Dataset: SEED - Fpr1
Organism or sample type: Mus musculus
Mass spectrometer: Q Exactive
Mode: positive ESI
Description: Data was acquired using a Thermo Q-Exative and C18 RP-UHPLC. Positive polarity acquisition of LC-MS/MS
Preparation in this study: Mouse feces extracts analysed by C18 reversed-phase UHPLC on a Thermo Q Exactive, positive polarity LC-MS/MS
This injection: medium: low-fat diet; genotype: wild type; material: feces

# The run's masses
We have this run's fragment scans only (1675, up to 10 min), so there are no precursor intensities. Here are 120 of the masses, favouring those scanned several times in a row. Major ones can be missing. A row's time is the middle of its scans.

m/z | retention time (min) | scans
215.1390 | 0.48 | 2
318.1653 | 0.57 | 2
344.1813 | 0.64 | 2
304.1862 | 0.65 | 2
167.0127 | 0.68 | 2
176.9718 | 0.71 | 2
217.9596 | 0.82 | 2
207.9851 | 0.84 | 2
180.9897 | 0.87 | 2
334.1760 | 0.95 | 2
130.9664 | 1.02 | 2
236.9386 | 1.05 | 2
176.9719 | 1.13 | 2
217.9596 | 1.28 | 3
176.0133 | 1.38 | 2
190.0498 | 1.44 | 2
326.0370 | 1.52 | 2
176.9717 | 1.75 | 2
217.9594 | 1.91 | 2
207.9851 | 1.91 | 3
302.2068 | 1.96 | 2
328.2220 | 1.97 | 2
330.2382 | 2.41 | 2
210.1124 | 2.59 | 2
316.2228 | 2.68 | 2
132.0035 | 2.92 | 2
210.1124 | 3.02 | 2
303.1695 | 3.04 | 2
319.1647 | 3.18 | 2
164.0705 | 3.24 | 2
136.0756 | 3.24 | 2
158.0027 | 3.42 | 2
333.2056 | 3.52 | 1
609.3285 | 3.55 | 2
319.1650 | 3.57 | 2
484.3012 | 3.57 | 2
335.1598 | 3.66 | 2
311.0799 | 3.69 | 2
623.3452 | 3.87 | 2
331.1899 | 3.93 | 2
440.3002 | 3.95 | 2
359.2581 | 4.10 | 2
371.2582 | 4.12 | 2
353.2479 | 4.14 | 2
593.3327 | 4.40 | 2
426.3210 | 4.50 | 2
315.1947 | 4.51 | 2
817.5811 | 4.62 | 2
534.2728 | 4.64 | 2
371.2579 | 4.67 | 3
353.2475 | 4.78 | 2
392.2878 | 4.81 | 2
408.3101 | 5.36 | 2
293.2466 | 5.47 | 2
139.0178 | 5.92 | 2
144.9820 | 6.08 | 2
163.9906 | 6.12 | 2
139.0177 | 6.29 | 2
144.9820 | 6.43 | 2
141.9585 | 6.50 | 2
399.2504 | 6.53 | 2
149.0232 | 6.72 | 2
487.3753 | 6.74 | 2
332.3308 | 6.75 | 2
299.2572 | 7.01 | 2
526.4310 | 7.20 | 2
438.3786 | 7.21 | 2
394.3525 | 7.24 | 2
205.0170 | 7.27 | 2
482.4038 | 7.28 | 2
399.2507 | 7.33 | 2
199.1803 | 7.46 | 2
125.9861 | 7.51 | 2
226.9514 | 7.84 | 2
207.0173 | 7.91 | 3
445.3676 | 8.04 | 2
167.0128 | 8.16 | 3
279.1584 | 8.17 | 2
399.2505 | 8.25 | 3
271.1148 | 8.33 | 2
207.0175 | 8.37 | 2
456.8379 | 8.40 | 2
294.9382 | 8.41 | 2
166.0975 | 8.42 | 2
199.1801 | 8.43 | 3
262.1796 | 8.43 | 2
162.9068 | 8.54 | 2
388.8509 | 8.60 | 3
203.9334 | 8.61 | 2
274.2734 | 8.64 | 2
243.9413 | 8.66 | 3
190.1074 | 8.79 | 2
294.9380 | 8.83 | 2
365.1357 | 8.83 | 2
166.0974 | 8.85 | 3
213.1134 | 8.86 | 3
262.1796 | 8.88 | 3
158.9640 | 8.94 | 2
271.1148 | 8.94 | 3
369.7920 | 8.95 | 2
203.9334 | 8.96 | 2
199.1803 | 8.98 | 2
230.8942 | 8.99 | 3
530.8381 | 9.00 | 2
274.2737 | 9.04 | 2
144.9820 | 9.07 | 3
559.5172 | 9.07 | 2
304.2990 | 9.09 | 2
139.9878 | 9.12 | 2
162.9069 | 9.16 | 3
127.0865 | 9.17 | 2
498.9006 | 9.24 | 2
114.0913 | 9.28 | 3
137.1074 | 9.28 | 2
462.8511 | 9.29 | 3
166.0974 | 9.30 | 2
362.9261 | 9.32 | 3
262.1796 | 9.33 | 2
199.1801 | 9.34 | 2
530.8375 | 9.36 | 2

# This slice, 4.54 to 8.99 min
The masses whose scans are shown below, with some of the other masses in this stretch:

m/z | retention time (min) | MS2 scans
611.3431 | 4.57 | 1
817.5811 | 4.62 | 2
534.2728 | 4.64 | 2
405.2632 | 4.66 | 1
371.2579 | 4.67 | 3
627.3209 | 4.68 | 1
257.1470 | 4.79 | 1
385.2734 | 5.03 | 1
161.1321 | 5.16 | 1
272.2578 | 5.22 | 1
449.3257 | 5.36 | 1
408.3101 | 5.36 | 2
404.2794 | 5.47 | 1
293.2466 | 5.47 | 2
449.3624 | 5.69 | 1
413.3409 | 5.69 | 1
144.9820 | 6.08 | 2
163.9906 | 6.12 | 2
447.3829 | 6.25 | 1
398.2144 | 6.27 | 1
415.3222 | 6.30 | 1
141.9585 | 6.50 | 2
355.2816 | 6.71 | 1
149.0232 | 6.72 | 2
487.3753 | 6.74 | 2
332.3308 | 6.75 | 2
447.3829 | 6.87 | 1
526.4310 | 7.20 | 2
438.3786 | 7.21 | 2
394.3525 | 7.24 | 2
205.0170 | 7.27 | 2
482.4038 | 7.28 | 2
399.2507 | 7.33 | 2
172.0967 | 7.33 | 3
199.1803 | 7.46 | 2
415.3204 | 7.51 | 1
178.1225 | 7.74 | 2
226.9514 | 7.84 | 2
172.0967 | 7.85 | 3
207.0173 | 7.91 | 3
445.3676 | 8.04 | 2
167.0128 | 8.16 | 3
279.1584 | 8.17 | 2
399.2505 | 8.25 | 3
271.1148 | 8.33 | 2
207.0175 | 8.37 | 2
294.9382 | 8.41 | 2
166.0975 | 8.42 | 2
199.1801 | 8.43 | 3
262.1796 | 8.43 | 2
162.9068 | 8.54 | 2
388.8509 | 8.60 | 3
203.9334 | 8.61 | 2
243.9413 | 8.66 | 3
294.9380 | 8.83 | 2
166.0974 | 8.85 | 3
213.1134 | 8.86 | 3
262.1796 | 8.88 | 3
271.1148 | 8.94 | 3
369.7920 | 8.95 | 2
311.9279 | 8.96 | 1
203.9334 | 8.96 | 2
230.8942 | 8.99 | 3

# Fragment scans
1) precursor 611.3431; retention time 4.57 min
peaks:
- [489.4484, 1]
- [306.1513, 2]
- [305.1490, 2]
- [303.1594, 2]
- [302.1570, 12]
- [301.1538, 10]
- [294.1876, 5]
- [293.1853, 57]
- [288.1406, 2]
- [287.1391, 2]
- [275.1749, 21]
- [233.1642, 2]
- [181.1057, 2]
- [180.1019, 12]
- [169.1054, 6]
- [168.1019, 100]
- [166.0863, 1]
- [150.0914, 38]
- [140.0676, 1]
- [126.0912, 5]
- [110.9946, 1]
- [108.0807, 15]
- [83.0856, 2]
By mass alone: 150.0914 C9H12NO+, 126.0912 C7H12NO+, 108.0807 C7H10N+. No confident formula. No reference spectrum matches.

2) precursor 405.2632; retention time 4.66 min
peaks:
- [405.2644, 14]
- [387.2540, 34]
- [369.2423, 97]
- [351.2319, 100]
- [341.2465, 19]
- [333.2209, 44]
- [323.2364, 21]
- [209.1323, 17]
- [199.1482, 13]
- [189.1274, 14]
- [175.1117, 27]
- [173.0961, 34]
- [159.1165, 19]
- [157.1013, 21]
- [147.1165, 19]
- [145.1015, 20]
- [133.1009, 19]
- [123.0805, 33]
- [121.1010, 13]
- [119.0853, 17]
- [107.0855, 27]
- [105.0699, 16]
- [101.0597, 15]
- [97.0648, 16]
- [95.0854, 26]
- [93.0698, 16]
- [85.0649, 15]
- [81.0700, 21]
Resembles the [M+H]+ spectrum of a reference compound (CC(CCC(=O)O)C1CCC2C3C(=O)C(O)C4CC(O)CCC4(C)C3CCC12C, m/z 407.2792); the precursor differs by -H2. Formula C24H36O5, [M+H]+. The link is tentative.
Fragment ions: 81.0700: C6H9+; 93.0698: C7H9+; 95.0854: C7H11+; 105.0699: C8H9+; 107.0855: C8H11+; 119.0853: C9H11+; 121.1010: C9H13+; 123.0805: C8H11O+; 133.1009: C10H13+; 145.1015: C11H13+; 147.1165: C11H15+; 157.1013: C12H13+; 159.1165: C12H15+; 173.0961: C12H13O+; 175.1117: C12H15O+; 199.1482: C15H19+; 209.1323: C16H17+; 323.2364: C23H31O+; 333.2209: C24H29O+; 341.2465: C23H33O2+ (CH2O2 + H2O lost); 351.2319: C24H31O2+ (3 H2O lost); 369.2423: C24H33O3+ (2 H2O lost); 387.2540: C24H35O4+ (H2O lost); 405.2644: C24H37O5+ (precursor)

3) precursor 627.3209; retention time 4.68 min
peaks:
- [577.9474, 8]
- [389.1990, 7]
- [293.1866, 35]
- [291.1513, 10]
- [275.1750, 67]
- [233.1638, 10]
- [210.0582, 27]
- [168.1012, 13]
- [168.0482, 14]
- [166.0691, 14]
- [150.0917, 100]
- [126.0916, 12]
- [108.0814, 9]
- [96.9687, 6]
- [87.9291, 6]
C33H47N4O6S+; most likely C33H46N4O6S as [M+H]+. No structure assigned. Estimated probability 0.79.
Fragment ions: 108.0814: C7H10N+; 126.0916: C7H12NO+; 150.0917: C9H12NO+; 166.0691: C9H12NS+; 168.0482: C8H10NOS+; 168.1012: C9H14NO2+; 210.0582: C10H12NO2S+; 233.1638: C14H21N2O+; 275.1750: C16H23N2O2+; 291.1513: C16H23N2OS+; 293.1866: C16H25N2O3+

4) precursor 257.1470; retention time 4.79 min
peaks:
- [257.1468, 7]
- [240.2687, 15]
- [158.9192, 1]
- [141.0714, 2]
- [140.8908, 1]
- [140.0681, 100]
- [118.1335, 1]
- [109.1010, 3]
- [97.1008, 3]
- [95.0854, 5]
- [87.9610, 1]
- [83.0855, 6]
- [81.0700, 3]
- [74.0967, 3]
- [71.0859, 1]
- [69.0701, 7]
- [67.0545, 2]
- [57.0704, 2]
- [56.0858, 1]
By mass alone: 83.0855 C6H11+, 69.0701 C5H9+. No confident formula. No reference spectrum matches.

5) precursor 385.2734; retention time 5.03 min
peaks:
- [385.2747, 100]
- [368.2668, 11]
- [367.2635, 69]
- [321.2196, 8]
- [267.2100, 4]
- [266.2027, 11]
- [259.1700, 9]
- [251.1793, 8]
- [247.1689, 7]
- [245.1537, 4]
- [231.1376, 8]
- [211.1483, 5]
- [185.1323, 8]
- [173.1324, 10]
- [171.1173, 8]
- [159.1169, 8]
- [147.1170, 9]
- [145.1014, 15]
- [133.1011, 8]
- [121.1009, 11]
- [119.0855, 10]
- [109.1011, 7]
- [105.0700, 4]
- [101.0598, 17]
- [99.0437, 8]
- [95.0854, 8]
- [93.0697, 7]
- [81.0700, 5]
The ion is C25H37O3+. Estimated probability 0.99. Class: Steroids and steroid derivatives.
Fragment ions: 81.0700: C6H9+; 93.0697: C7H9+; 95.0854: C7H11+; 99.0437: C5H7O2+; 101.0598: C5H9O2+; 105.0700: C8H9+; 109.1011: C8H13+; 119.0855: C9H11+; 121.1009: C9H13+; 133.1011: C10H13+; 145.1014: C11H13+; 147.1170: C11H15+; 159.1169: C12H15+; 171.1173: C13H15+; 173.1324: C13H17+; 185.1323: C14H17+; 211.1483: C16H19+; 231.1376: C15H19O2+; 245.1537: C16H21O2+; 247.1689: C16H23O2+; 251.1793: C19H23+; 259.1700: C17H23O2+; 266.2027: C20H26+•; 267.2100: C20H27+; 367.2635: C25H35O2+ (H2O lost); 385.2747: C25H37O3+ (precursor)

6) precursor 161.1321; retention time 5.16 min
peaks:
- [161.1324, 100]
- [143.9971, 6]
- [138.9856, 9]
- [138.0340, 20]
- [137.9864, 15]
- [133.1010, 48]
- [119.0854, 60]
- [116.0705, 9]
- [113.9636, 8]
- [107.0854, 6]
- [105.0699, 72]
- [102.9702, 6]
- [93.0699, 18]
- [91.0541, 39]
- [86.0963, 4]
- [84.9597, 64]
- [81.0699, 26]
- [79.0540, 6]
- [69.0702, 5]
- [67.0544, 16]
The ion is C12H17+. Estimated probability 1.00.
Possible structures for C12H18O [M+H-H2O]+ (probability): CC1(C)C2CC=C(C3(O)CC3)C1C2, p=0.06; 2-ethenyl-6-ethylidenebicyclo[2.2.2]octan-2-ol, C=CC1(O)CC2CCC1C(=CC)C2, p=0.06; something else, p=0.88
Fragment ions: 67.0544: C5H7+ (C7H10 lost); 69.0702: C5H9+ (C7H8 lost); 79.0540: C6H7+ (C6H10 lost); 81.0699: C6H9+ (C6H8 lost); 91.0541: C7H7+ (C5H10 lost); 93.0699: C7H9+ (C5H8 lost); 105.0699: C8H9+ (C4H8 lost); 107.0854: C8H11+ (C4H6 lost); 119.0854: C9H11+ (C3H6 lost); 133.1010: C10H13+ (C2H4 lost); 161.1324: C12H17+ (precursor)

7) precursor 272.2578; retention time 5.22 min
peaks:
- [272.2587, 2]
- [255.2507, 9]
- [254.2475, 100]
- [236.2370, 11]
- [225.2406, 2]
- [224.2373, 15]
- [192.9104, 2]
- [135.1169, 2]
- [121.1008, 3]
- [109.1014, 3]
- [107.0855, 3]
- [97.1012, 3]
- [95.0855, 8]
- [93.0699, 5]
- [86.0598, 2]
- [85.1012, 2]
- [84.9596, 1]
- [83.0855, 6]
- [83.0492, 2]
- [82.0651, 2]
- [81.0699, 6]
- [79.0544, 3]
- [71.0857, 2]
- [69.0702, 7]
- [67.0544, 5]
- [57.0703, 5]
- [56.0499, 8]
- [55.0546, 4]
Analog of SPB 17:1;O2; mass difference -14.0157, -CH2. So [M+H]+ of C16H33NO2. Most simply one CH2 fewer (demethylated form or lower homolog), position undetermined. Treat the relationship as a lead only.
Fragment ions: 55.0546: C4H7+; 56.0499: C3H6N+; 57.0703: C4H9+; 67.0544: C5H7+; 69.0702: C5H9+; 71.0857: C5H11+; 79.0544: C6H7+; 81.0699: C6H9+; 82.0651: C5H8N+; 83.0492: C5H7O+; 83.0855: C6H11+; 85.1012: C6H13+; 86.0598: C4H8NO+; 93.0699: C7H9+; 95.0855: C7H11+; 97.1012: C7H13+; 107.0855: C8H11+; 109.1014: C8H13+; 121.1008: C9H13+; 135.1169: C10H15+; 224.2373: C15H30N+ (CH4O2 lost); 236.2370: C16H30N+ (2 H2O lost); 254.2475: C16H32NO+ (H2O lost); 272.2587: C16H34NO2+ (precursor)

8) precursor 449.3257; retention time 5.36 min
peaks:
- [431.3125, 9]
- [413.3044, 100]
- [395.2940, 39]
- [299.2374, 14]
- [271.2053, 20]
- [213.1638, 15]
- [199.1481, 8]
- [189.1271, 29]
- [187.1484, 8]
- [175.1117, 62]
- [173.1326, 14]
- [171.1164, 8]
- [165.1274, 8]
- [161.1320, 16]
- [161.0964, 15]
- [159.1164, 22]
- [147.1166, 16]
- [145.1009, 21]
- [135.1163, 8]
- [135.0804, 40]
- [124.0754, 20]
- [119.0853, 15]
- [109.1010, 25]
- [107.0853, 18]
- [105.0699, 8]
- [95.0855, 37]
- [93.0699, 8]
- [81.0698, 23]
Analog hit: cholic acid | CC(CCC(=O)O)C1CCC2C3C(O)CC4CC(O)CCC4(C)C3CC(O)C12C | [M+H-H2O]+ | delta +58.0419 | +C3H6O. Ion formula C27H45O5+. Treat the relationship as a lead only.
Fragment ions: 81.0698: C6H9+; 93.0699: C7H9+; 95.0855: C7H11+; 105.0699: C8H9+; 107.0853: C8H11+; 109.1010: C8H13+; 119.0853: C9H11+; 135.1163: C10H15+; 145.1009: C11H13+; 147.1166: C11H15+; 159.1164: C12H15+; 161.1320: C12H17+; 165.1274: C11H17O+; 171.1164: C13H15+; 173.1326: C13H17+; 175.1117: C12H15O+; 187.1484: C14H19+; 189.1271: C13H17O+; 199.1481: C15H19+; 213.1638: C16H21+; 271.2053: C19H27O+; 299.2374: C21H31O+; 395.2940: C27H39O2+ (3 H2O lost); 413.3044: C27H41O3+ (2 H2O lost)

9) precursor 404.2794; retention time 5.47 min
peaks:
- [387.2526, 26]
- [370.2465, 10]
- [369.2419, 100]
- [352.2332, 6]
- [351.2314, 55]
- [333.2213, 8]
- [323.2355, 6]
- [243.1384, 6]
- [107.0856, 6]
The ion is C24H38NO4+. Estimated probability 1.00. Class: Steroids and steroid derivatives.
Fragment ions: 107.0856: C8H11+; 243.1384: C16H19O2+; 323.2355: C23H31O+; 333.2213: C24H29O+; 351.2314: C24H31O2+ (2 H2O + NH3 lost); 369.2419: C24H33O3+ (H2O + NH3 lost); 387.2526: C24H35O4+ (NH3 lost)

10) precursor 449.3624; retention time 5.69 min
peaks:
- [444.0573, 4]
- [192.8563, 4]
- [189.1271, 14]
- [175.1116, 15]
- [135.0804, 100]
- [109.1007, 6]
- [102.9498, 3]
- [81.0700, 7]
Best ion formula, uncertain: C28H49O4+. Estimated probability 0.90.
Fragment ions: 81.0700: C6H9+; 109.1007: C8H13+; 135.0804: C9H11O+; 175.1116: C12H15O+; 189.1271: C13H17O+

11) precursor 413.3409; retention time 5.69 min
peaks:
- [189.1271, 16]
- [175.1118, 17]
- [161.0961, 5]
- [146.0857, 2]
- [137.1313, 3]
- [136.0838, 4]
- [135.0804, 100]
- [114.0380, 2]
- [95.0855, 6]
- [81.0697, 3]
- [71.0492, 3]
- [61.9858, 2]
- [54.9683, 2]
The ion is C28H45O2+. Estimated probability 1.00. Class: Prenol lipids.
Fragment ions: 95.0855: C7H11+; 135.0804: C9H11O+; 161.0961: C11H13O+; 175.1118: C12H15O+; 189.1271: C13H17O+

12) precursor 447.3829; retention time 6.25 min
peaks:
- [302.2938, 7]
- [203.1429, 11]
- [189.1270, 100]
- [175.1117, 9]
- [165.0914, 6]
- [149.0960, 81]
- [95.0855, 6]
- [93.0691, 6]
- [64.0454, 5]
C29H51O3+; most likely C29H50O3 as [M+H]+. No structure assigned. Estimated probability 0.82. Class: Prenol lipids.
Fragment ions: 93.0691: C7H9+; 95.0855: C7H11+; 149.0960: C10H13O+; 165.0914: C10H13O2+; 175.1117: C12H15O+; 189.1270: C13H17O+; 203.1429: C14H19O+

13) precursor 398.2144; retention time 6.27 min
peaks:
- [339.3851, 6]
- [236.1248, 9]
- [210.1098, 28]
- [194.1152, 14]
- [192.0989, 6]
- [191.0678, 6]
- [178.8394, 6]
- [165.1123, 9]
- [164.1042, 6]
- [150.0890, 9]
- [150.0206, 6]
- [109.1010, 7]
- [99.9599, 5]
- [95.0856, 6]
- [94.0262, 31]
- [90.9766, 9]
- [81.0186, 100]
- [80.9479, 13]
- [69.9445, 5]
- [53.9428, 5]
By mass alone: 165.1123 C7H17O4+, 109.1010 C8H13+, 95.0856 C7H11+. Candidate ion formulas, none certain: C18H33NNaO7+, score 0.10. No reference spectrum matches.

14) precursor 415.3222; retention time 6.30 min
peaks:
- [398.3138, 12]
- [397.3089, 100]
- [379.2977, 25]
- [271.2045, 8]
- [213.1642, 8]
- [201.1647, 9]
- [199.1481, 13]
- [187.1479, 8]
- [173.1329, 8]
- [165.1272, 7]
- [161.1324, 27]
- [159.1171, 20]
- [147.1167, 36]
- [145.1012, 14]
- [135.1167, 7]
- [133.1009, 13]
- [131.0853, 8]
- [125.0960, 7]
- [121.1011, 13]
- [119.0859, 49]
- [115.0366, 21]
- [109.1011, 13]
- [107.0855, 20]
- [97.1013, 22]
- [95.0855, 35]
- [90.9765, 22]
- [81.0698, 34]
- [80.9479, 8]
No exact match. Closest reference: Muricholic acid, CC(CCC(=O)O)C1CCC2C3C(O)C(O)C4CC(O)CCC4(C)C3CCC12C ([M+H-2H2O]+ 373.2737), shifted by +42.0470 (+C3H6). Ion formula C27H43O3+. The formula is firmer than the structure.
Fragment ions: 81.0698: C6H9+; 95.0855: C7H11+; 97.1013: C7H13+; 107.0855: C8H11+; 109.1011: C8H13+; 119.0859: C9H11+; 121.1011: C9H13+; 131.0853: C10H11+; 133.1009: C10H13+; 135.1167: C10H15+; 145.1012: C11H13+; 147.1167: C11H15+; 159.1171: C12H15+; 161.1324: C12H17+; 165.1272: C11H17O+; 173.1329: C13H17+; 187.1479: C14H19+; 199.1481: C15H19+; 213.1642: C16H21+; 397.3089: C27H41O2+ (H2O lost)

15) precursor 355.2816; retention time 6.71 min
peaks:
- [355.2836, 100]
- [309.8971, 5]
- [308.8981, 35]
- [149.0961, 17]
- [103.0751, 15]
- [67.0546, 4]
By mass alone: 149.0961 C10H13O+, 103.0751 C5H11O2+, 67.0546 C5H7+. No confident formula. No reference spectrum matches.

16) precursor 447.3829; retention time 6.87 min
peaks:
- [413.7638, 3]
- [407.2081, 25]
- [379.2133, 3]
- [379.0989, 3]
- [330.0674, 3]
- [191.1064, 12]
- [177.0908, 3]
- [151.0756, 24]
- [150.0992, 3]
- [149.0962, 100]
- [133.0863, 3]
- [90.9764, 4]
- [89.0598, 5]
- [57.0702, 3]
C29H51O3+; most likely C29H50O3 as [M+H]+. No structure assigned. Estimated probability 0.78.
Possible structures for C29H50O3 [M+H]+ (probability): Tocopherylquinone, CC1=C(C)C(=O)C(CCC(C)(O)CCCC(C)CCCC(C)CCCC(C)C)=C(C)C1=O, p=0.16; something else, p=0.84
Fragment ions: 149.0962: C10H13O+; 151.0756: C9H11O2+; 191.1064: C12H15O2+

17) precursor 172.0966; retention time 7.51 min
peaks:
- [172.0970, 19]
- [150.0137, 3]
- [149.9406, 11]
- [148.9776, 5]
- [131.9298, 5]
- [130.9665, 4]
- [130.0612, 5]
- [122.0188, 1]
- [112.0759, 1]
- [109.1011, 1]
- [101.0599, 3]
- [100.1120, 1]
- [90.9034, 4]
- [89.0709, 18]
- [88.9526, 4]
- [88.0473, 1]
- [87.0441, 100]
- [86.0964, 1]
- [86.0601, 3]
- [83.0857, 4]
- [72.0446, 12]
The ion is C8H14NO3+. Estimated probability 0.91.
Fragment ions: 72.0446: C3H6NO+; 87.0441: C4H7O2+ (C4H7NO lost); 172.0970: C8H14NO3+ (precursor)

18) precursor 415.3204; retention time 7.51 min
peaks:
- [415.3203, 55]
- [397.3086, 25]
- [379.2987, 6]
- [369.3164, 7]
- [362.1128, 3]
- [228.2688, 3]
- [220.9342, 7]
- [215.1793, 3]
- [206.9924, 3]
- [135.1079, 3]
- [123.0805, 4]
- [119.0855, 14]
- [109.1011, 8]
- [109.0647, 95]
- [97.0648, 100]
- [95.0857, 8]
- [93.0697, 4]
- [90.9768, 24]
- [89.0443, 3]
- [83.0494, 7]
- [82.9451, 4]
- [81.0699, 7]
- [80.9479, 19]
The ion is C27H43O3+. Estimated probability 1.00. Class: Steroids and steroid derivatives.
Fragment ions: 81.0699: C6H9+; 83.0494: C5H7O+; 95.0857: C7H11+; 97.0648: C6H9O+; 109.0647: C7H9O+; 109.1011: C8H13+; 119.0855: C9H11+; 123.0805: C8H11O+; 369.3164: C26H41O+ (CH2O2 lost); 379.2987: C27H39O+ (2 H2O lost); 397.3086: C27H41O2+ (H2O lost); 415.3203: C27H43O3+ (precursor)

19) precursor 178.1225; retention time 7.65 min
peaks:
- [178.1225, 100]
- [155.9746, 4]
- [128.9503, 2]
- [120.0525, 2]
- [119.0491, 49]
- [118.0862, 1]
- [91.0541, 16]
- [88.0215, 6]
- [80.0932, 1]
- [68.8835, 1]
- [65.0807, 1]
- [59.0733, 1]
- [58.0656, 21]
The ion is C11H16NO+. Estimated probability 1.00. Class: Benzene and substituted derivatives.
Possible structures for C11H16NO [M]+ (probability): (3-formylphenyl)methyl-trimethylazanium, C[N+](C)(C)Cc1cccc(C=O)c1, p=0.34; (2-formylphenyl)methyl-trimethylazanium, C[N+](C)(C)Cc1ccccc1C=O, p=0.27; trimethyl(phenacyl)azanium, C[N+](C)(C)CC(=O)c1ccccc1, p=0.16; (4-formylphenyl)methyl-trimethylazanium, C[N+](C)(C)Cc1ccc(C=O)cc1, p=0.04; something else, p=0.19
Fragment ions: 58.0656: C3H8N+; 91.0541: C7H7+ (C4H9NO lost); 119.0491: C8H7O+ (C3H9N lost); 178.1225: C11H16NO+ (precursor)

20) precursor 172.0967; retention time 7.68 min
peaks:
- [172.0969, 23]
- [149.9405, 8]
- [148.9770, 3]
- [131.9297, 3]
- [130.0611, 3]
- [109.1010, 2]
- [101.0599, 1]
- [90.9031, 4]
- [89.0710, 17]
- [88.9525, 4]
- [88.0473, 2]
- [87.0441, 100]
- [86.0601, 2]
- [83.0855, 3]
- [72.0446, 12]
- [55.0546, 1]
The ion is C8H14NO3+. Estimated probability 0.91.
Fragment ions: 72.0446: C3H6NO+; 87.0441: C4H7O2+ (C4H7NO lost); 172.0969: C8H14NO3+ (precursor)

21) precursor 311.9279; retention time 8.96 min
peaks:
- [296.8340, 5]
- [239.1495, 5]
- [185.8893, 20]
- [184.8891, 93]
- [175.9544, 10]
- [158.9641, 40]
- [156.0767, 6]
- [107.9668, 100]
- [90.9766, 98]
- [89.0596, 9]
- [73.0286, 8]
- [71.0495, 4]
Reads as inorganic or metal-containing ion. Estimated probability 0.80.

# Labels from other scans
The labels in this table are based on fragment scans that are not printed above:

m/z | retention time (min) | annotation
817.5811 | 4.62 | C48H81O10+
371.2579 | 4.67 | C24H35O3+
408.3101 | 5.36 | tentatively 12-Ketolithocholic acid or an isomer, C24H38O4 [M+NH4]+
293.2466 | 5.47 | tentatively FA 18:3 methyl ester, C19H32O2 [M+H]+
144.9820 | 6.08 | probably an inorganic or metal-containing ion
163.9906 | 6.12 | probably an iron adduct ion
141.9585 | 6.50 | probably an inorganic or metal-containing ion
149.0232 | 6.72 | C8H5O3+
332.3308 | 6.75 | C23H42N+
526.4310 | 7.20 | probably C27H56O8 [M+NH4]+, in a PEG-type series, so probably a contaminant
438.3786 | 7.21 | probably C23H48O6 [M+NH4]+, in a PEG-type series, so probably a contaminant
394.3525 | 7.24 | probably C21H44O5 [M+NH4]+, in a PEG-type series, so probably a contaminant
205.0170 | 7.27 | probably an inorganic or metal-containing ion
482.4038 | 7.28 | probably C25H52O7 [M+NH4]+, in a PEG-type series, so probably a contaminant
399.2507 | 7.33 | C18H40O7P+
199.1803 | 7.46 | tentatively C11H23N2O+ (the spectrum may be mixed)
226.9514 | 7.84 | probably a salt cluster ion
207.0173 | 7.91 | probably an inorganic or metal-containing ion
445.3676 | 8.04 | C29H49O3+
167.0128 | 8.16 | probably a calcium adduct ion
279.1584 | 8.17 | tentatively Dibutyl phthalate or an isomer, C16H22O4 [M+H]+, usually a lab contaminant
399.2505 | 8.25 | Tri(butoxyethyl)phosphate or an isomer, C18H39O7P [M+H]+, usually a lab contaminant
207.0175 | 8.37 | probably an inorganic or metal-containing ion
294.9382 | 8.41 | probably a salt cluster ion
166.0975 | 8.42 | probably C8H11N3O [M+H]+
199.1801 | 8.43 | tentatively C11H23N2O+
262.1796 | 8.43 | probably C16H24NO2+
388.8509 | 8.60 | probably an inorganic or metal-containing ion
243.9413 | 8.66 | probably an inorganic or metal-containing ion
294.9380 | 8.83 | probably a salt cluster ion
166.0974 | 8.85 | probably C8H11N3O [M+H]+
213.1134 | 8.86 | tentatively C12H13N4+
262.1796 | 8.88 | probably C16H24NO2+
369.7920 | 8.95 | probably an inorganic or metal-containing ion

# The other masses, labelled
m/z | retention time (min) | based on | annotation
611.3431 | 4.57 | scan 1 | no label
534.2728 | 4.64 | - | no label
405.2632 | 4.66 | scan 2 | probably C24H36O5 [M+H]+
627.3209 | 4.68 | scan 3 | probably C33H46N4O6S [M+H]+
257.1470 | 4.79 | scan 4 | no label
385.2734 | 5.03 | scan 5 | C25H37O3+
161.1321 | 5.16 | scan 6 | C12H17+
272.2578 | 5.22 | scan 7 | probably C16H33NO2 [M+H]+
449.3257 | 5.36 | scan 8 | C27H45O5+
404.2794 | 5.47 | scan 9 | C24H38NO4+
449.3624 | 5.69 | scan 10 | tentatively C28H49O4+
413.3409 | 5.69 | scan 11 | C28H45O2+
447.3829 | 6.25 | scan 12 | probably C29H50O3 [M+H]+
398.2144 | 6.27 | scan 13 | no label
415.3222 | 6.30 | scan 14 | C27H43O3+
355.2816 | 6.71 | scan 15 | no label
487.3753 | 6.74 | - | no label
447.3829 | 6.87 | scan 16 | probably C29H50O3 [M+H]+
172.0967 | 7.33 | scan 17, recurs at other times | C8H14NO3+ (perhaps background, or a peak's tail)
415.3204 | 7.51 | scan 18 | C27H43O3+
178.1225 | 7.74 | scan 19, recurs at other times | C11H16NO+ (perhaps background, or a peak's tail)
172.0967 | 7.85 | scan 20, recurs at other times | C8H14NO3+ (perhaps background, or a peak's tail)
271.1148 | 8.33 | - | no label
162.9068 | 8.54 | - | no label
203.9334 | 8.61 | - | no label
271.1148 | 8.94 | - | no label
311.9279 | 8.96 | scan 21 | probably an inorganic or metal-containing ion
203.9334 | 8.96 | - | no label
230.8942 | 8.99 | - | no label